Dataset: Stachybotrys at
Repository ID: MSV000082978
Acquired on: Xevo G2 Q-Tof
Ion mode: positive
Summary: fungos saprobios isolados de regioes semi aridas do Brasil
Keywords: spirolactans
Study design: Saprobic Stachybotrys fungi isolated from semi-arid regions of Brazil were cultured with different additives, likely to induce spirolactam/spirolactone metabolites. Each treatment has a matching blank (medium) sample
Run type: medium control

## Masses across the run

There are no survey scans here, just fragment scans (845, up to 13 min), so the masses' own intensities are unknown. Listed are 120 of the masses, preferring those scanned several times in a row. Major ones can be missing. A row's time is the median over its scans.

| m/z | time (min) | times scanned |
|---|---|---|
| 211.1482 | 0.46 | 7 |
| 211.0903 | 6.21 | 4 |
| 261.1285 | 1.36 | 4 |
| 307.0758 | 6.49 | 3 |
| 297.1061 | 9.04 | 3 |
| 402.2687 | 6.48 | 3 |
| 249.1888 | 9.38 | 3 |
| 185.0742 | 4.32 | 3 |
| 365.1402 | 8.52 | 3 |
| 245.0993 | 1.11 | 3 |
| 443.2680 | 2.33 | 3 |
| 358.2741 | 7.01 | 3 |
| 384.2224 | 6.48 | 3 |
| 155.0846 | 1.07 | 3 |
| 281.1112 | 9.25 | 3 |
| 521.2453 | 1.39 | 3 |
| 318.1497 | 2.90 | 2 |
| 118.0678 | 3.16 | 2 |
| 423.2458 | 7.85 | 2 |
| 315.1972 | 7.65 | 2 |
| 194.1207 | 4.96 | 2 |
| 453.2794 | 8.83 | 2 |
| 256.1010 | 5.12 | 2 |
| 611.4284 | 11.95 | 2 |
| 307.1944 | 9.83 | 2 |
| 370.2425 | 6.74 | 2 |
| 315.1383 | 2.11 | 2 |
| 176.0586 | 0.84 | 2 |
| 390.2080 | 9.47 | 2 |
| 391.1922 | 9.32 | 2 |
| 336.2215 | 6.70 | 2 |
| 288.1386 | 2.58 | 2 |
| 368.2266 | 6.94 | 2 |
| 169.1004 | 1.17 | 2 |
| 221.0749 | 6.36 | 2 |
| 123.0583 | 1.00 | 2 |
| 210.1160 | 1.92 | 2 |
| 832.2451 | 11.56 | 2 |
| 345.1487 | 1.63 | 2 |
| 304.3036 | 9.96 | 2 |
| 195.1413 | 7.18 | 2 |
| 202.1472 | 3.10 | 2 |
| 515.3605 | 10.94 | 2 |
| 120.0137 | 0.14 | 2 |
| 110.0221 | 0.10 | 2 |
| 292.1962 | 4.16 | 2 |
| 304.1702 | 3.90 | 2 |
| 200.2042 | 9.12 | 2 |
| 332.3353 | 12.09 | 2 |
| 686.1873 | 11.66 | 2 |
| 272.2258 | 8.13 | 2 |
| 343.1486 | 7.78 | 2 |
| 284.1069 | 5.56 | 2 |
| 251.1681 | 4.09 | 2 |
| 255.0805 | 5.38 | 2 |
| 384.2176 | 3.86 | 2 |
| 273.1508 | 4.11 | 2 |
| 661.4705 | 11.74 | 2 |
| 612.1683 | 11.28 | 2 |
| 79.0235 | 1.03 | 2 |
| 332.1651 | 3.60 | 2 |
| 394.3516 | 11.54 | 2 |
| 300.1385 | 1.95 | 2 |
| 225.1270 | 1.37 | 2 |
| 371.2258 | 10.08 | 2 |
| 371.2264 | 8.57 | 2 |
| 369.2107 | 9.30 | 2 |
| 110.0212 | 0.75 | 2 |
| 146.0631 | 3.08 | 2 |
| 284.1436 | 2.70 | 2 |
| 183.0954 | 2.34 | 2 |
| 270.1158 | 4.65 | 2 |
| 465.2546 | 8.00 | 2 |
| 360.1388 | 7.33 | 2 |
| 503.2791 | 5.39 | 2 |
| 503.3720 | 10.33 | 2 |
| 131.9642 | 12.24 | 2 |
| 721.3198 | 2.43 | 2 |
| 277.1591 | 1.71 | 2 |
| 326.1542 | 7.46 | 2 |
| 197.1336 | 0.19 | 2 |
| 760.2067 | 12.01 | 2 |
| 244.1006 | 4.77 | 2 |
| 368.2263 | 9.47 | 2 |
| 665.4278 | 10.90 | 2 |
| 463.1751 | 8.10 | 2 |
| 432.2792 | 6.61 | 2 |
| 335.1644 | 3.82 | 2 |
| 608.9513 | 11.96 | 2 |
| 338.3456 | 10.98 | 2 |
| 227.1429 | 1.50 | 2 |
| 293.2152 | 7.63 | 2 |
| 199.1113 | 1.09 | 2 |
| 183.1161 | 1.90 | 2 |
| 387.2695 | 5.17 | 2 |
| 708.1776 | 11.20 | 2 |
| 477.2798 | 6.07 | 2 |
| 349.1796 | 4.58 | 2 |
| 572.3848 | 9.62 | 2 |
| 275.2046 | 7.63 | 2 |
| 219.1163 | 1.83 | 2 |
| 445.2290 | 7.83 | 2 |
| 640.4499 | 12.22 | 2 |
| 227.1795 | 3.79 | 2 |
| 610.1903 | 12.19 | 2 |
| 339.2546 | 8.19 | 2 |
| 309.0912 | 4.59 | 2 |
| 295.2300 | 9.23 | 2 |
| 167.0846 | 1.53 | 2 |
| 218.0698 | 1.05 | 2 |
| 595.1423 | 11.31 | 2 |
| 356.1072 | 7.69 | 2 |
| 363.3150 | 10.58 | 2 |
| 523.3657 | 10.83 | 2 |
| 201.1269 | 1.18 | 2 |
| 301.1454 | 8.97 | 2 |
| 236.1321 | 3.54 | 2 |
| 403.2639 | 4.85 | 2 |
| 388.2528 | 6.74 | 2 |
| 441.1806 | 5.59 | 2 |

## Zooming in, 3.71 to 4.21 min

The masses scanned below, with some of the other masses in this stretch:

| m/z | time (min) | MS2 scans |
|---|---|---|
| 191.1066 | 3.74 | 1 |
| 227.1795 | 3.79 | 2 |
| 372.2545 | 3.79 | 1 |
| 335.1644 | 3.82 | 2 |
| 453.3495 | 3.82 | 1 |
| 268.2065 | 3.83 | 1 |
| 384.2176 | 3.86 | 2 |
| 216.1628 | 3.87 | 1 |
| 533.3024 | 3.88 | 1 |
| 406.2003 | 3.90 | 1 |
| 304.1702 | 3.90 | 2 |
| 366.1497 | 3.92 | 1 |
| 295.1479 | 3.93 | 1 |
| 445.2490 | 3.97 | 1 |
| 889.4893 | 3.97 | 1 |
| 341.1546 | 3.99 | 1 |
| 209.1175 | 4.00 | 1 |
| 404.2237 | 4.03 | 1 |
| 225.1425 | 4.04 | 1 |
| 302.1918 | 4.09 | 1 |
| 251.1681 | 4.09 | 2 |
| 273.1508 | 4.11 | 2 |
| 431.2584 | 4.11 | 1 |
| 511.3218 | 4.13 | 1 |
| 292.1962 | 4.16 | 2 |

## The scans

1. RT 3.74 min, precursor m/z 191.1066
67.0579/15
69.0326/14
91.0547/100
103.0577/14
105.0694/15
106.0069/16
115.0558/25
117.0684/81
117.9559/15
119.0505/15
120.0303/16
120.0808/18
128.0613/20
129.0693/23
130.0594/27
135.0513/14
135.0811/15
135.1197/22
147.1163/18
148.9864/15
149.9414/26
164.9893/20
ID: Fragments with one fitting formula: 147.1163 C11H15+, 135.0811 C9H11O+, 129.0693 C10H9+, 120.0808 C8H10N+, 105.0694 C8H9+, 91.0547 C7H7+.

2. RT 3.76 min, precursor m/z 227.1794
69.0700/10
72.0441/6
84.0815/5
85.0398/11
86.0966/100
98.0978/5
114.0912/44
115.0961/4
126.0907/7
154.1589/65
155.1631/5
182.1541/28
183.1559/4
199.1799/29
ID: Fragments with one fitting formula: 69.0700 C5H9+.

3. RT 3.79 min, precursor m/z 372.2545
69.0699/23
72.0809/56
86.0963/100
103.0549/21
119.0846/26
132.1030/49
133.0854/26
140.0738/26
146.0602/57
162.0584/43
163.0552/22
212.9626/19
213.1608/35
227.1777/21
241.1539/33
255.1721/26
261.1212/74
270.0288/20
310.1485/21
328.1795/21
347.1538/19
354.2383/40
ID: Ion formula probably C18H34N3O5+. The call may need more than this one scan. Confidence 0.60.
Peaks:
  69.0699: C5H9+
  72.0809: C4H10N+
  86.0963: C5H12N+
  103.0549: C8H7+
  119.0846: C9H11+
  146.0602: C9H8NO+
  213.1608: C11H21N2O2+
  227.1777: C17H23+
  241.1539: C12H21N2O3+
  255.1721: C16H21N3+•
  354.2383: C18H32N3O4+ (H2O lost)

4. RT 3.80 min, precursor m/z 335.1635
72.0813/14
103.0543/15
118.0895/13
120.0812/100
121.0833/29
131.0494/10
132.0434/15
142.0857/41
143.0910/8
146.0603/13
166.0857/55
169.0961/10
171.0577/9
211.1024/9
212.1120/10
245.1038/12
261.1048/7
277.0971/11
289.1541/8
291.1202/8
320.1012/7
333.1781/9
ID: Likely formula C17H22N2O5 ([M+H]+, ion C17H23N2O5+). Confidence 0.84. Likely class: Carboxylic acids and derivatives.
Possible structures for C17H22N2O5 [M+H]+ (probability):
  CC(C)CC(NC(=O)C=O)C(=O)NC(Cc1ccccc1)C(=O)O, p=8%
  O=C(CC1(C(=O)NC(Cc2ccccc2)C(=O)O)CCCC1)NO, p=4%
  CC(C)CC(C(=O)NC(Cc1ccccc1)C(=O)O)N(C=O)C=O, p=3%
  not listed, p=85%
Peaks:
  72.0813: C4H10N+
  103.0543: C8H7+
  120.0812: C8H10N+
  131.0494: C9H7O+
  132.0434: C8H6NO+
  142.0857: C7H12NO2+
  146.0603: C9H8NO+
  166.0857: C9H12NO2+
  169.0961: C8H13N2O2+
  245.1038: C14H15NO3+•
  289.1541: C16H21N2O3+ (CH2O2 lost)
  291.1202: C16H19O5+ (CH4N2 lost)

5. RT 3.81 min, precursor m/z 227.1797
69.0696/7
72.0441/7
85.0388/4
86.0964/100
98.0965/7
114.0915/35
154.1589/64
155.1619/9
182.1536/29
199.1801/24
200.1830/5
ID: Likely formula C12H22N2O2 ([M+H]+, ion C12H23N2O2+). Confidence 0.74.
Peaks:
  69.0696: C5H9+
  72.0441: C3H6NO+
  85.0388: C3H5N2O+
  86.0964: C5H12N+
  98.0965: C6H12N+
  114.0915: C6H12NO+
  154.1589: C10H20N+ (C2H3NO2 lost)
  182.1536: C11H20NO+ (CH3NO lost)
  199.1801: C11H23N2O+ (CO lost)

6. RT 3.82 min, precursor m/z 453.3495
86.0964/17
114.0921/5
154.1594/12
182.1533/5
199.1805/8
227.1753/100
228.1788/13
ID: Appears at about the same time as scan 5, and together they fit one molecule, C12H22N2O2, as [M+H]+ there and [2M+H]+ here. So this ion is probably C24H45N4O4+.
Peaks:
  86.0964: C5H12N+
  114.0921: C6H12NO+
  154.1594: C10H20N+
  182.1533: C11H20NO+
  199.1805: C11H23N2O+
  227.1753: C12H23N2O2+

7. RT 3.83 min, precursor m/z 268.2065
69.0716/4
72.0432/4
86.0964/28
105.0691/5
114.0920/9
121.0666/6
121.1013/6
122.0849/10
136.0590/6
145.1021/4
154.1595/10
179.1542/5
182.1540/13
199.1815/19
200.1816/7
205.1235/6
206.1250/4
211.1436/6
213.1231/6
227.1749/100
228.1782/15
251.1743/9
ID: Fragments with one fitting formula: 121.1013 C9H13+, 105.0691 C8H9+, 86.0964 C5H12N+.

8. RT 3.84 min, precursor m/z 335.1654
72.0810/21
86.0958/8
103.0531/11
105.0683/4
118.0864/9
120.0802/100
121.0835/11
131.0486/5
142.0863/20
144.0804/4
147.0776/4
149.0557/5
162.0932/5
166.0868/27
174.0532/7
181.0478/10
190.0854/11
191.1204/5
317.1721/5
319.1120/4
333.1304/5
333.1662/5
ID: Likely formula C17H22N2O5 ([M+H]+, ion C17H23N2O5+). A better scan would help confirm this. Confidence 0.77.
Possible structures for C17H22N2O5 [M+H]+ (probability):
  CC(C)CC(NC(=O)C=O)C(=O)NC(Cc1ccccc1)C(=O)O, p=6%
  O=C(CC1(C(=O)NC(Cc2ccccc2)C(=O)O)CCCC1)NO, p=3%
  CC(C)CC(C(=O)NC(Cc1ccccc1)C(=O)O)N(C=O)C=O, p=3%
  not listed, p=88%
Peaks:
  72.0810: C4H10N+
  86.0958: C5H12N+
  103.0531: C8H7+
  118.0864: C5H12NO2+
  120.0802: C8H10N+
  131.0486: C9H7O+
  142.0863: C7H12NO2+
  144.0804: C10H10N+
  149.0557: C4H9N2O4+
  166.0868: C9H12NO2+
  190.0854: C11H12NO2+

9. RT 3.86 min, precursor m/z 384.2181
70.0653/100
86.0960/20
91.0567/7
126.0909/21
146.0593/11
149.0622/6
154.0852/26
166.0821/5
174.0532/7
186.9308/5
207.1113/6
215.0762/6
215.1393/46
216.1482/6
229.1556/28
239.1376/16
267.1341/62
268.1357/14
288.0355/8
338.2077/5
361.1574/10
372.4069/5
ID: Fragments with one fitting formula: 86.0960 C5H12N+, 70.0653 C4H8N+.

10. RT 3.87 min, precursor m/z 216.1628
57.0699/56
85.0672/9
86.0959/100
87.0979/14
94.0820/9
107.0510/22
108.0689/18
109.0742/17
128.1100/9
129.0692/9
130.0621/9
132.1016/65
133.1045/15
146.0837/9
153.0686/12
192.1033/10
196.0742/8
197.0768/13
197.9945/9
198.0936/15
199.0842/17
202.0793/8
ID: Likely formula C11H21NO3 ([M+H]+, ion C11H22NO3+). Confidence 0.79. Likely class: Carboxylic acids and derivatives.
Peaks:
  57.0699: C4H9+
  86.0959: C5H12N+
  132.1016: C6H14NO2+ (C5H8O lost)

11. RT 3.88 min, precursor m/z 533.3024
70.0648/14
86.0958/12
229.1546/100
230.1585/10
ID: Likely formula C27H40N4O7 ([M+H]+, ion C27H41N4O7+). Confidence 0.94.
Peaks:
  70.0648: C4H8N+
  86.0958: C5H12N+
  229.1546: C11H21N2O3+

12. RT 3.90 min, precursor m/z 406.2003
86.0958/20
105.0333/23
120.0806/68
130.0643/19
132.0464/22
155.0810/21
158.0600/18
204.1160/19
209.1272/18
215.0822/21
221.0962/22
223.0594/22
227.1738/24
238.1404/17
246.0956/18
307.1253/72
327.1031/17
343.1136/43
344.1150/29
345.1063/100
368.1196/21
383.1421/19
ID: Fragments with one fitting formula: 130.0643 C9H8N+, 120.0806 C8H10N+, 86.0958 C5H12N+.

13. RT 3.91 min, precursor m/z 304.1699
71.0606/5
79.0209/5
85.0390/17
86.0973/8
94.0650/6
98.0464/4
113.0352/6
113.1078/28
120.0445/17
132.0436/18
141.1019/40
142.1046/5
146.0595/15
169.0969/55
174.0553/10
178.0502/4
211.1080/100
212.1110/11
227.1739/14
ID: Likely formula C16H21N3O3 ([M+H]+, ion C16H22N3O3+). Confidence 0.93.
Possible structures for C16H21N3O3 [M+H]+ (probability):
  CC(C)CC1NC(=O)C(CC(=O)Nc2ccccc2)NC1=O (in silico), p=16%
  not listed, p=84%
Peaks:
  71.0606: C3H7N2+
  85.0390: C3H5N2O+
  86.0973: C5H12N+
  94.0650: C6H8N+
  113.0352: C4H5N2O2+
  113.1078: C6H13N2+
  120.0445: C7H6NO+
  132.0436: C8H6NO+
  141.1019: C7H13N2O+
  146.0595: C9H8NO+
  169.0969: C8H13N2O2+
  174.0553: C10H8NO2+
  178.0502: C9H8NO3+
  211.1080: C10H15N2O3+ (C6H7N lost)

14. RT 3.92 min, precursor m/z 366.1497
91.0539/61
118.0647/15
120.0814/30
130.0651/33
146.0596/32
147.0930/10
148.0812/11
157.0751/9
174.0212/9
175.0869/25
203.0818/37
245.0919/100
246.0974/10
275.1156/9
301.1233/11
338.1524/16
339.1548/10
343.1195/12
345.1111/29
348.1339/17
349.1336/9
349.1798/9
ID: Ion formula probably C20H20N3O4+. A better scan would help confirm this. Confidence 0.64.
Peaks:
  91.0539: C7H7+
  118.0647: C8H8N+
  120.0814: C8H10N+
  130.0651: C9H8N+
  146.0596: C9H8NO+
  157.0751: C10H9N2+
  175.0869: C10H11N2O+
  203.0818: C11H11N2O2+
  245.0919: C13H13N2O3+
  275.1156: C18H15N2O+ (C2H5NO3 lost)
  348.1339: C20H18N3O3+ (H2O lost)

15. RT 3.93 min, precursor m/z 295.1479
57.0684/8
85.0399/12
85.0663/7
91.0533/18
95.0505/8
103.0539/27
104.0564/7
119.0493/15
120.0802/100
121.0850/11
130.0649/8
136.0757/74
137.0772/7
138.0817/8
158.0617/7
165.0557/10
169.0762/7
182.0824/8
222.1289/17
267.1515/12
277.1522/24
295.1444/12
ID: Fragments with one fitting formula: 130.0649 C9H8N+, 120.0802 C8H10N+, 103.0539 C8H7+, 91.0533 C7H7+, 85.0399 C3H5N2O+.

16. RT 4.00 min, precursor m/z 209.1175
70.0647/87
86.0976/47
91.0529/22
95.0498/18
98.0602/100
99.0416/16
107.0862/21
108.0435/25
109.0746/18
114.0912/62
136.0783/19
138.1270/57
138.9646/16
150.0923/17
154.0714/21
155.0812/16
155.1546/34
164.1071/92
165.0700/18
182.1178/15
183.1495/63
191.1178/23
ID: Fragments with one fitting formula: 164.1071 C10H14NO+, 107.0862 C8H11+, 95.0498 C6H7O+, 70.0647 C4H8N+.

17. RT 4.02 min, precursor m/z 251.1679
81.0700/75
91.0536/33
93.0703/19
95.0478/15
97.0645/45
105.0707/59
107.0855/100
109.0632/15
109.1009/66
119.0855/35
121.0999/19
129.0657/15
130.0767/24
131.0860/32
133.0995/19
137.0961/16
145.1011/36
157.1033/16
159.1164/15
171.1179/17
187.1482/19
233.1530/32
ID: Composition C15H23O3+; not identified further. Confidence 1.00.
Peaks:
  81.0700: C6H9+
  91.0536: C7H7+
  93.0703: C7H9+
  95.0478: C6H7O+
  97.0645: C6H9O+
  105.0707: C8H9+
  107.0855: C8H11+
  109.1009: C8H13+
  119.0855: C9H11+
  121.0999: C9H13+
  130.0767: C10H10+•
  131.0860: C10H11+
  137.0961: C9H13O+
  145.1011: C11H13+
  159.1164: C12H15+ (C3H8O3 lost)
  187.1482: C14H19+ (CH2O2 + H2O lost)
  233.1530: C15H21O2+ (H2O lost)

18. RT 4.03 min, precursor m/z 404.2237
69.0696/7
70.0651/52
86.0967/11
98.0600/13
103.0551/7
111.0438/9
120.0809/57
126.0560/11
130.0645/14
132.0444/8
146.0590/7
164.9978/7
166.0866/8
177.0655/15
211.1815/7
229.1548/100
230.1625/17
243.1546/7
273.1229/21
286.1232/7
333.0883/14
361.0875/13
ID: Fragments with one fitting formula: 130.0645 C9H8N+, 120.0809 C8H10N+, 103.0551 C8H7+, 86.0967 C5H12N+, 70.0651 C4H8N+, 69.0696 C5H9+.

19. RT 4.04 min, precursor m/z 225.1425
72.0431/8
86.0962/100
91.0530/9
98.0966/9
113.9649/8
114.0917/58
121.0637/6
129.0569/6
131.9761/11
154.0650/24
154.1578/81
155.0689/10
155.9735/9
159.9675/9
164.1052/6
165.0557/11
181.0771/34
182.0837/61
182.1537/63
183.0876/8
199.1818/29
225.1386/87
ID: Ion formula probably C15H17N2+. The call may need more than this one scan.

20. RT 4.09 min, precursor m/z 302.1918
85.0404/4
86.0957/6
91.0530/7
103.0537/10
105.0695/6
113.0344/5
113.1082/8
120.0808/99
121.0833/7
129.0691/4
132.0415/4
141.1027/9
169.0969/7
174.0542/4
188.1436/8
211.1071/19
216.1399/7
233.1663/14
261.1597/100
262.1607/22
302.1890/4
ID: Fragments with one fitting formula: 141.1027 C7H13N2O+, 120.0808 C8H10N+, 113.1082 C6H13N2+, 105.0695 C8H9+, 103.0537 C8H7+, 86.0957 C5H12N+. Tentative formulas, best first: C15H29NO3P+, score 0.16.

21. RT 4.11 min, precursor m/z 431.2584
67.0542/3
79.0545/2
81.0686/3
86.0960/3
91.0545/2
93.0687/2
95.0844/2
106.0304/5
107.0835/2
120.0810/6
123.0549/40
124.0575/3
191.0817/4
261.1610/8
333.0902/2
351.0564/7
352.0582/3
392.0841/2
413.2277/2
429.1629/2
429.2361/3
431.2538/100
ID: Fragments with one fitting formula: 120.0810 C8H10N+, 91.0545 C7H7+, 86.0960 C5H12N+, 79.0545 C6H7+, 67.0542 C5H7+. Tentative formulas, best first: C24H35N2O5+, score 0.25.

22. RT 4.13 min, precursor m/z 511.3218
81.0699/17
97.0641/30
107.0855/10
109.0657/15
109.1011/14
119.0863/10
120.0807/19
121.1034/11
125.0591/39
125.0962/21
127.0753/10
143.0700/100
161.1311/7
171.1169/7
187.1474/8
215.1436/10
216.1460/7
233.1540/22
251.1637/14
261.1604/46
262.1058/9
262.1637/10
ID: Fragments with one fitting formula: 171.1169 C13H15+, 120.0807 C8H10N+, 119.0863 C9H11+, 109.1011 C8H13+, 107.0855 C8H11+, 81.0699 C6H9+. Tentative formulas, best first: C30H43N2O5+, score 0.22.

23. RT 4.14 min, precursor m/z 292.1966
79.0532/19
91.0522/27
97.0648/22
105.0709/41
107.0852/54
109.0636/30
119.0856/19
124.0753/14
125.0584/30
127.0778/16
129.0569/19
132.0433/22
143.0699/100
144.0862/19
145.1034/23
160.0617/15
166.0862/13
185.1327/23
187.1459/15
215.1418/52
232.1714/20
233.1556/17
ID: Precursor loses C2H4O2 to 232.1714.

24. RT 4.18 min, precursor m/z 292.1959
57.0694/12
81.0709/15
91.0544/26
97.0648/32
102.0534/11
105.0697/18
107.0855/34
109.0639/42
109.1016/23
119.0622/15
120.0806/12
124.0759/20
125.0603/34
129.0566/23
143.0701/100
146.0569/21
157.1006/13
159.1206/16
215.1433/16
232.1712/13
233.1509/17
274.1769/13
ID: Composition C17H26NO3+; not identified further. Confidence 0.99.
Peaks:
  57.0694: C4H9+
  91.0544: C7H7+
  97.0648: C6H9O+
  105.0697: C8H9+
  107.0855: C8H11+
  109.0639: C7H9O+
  109.1016: C8H13+
  120.0806: C8H10N+
  124.0759: C7H10NO+
  125.0603: C7H9O2+
  129.0566: C9H7N+•
  143.0701: C7H11O3+
  157.1006: C12H13+
  215.1433: C15H19O+ (C2H7NO2 lost)

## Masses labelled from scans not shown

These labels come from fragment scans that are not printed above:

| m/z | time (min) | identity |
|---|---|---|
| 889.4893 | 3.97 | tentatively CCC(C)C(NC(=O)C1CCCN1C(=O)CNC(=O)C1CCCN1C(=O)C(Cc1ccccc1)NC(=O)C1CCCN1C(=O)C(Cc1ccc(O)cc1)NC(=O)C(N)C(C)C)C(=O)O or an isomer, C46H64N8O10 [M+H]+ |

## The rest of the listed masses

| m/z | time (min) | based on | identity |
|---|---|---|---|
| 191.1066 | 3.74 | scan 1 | no label |
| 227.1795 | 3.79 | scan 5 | probably C12H22N2O2 [M+H]+ |
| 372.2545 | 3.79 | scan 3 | tentatively C18H34N3O5+ |
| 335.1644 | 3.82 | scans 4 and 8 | probably C17H22N2O5 [M+H]+ |
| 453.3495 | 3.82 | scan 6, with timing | probably [2M+H]+ of the molecule that gives 227.1795 (C12H22N2O2) |
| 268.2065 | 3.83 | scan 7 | no label |
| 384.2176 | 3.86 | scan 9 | no label |
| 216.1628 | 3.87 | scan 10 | probably C11H21NO3 [M+H]+ |
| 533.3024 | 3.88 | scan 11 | probably C27H40N4O7 [M+H]+ |
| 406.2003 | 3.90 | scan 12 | no label |
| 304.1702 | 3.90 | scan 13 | probably C16H21N3O3 [M+H]+ |
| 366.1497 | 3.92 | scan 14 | tentatively C20H20N3O4+ |
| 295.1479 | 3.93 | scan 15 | no label |
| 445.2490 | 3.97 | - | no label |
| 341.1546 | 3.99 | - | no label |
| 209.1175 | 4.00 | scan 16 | no label |
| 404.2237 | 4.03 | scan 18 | no label |
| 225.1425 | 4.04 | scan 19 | tentatively C15H17N2+ |
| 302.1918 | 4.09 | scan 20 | no label |
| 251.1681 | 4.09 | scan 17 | C15H23O3+ |
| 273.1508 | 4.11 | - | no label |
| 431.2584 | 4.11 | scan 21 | no label |
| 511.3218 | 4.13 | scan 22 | no label |
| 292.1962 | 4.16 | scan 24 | C17H26NO3+ |

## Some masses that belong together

- At 3.79 min, 2 masses probably come from one molecule, C12H22N2O2: 227.1795 [M+H]+ and 453.3495 [2M+H]+.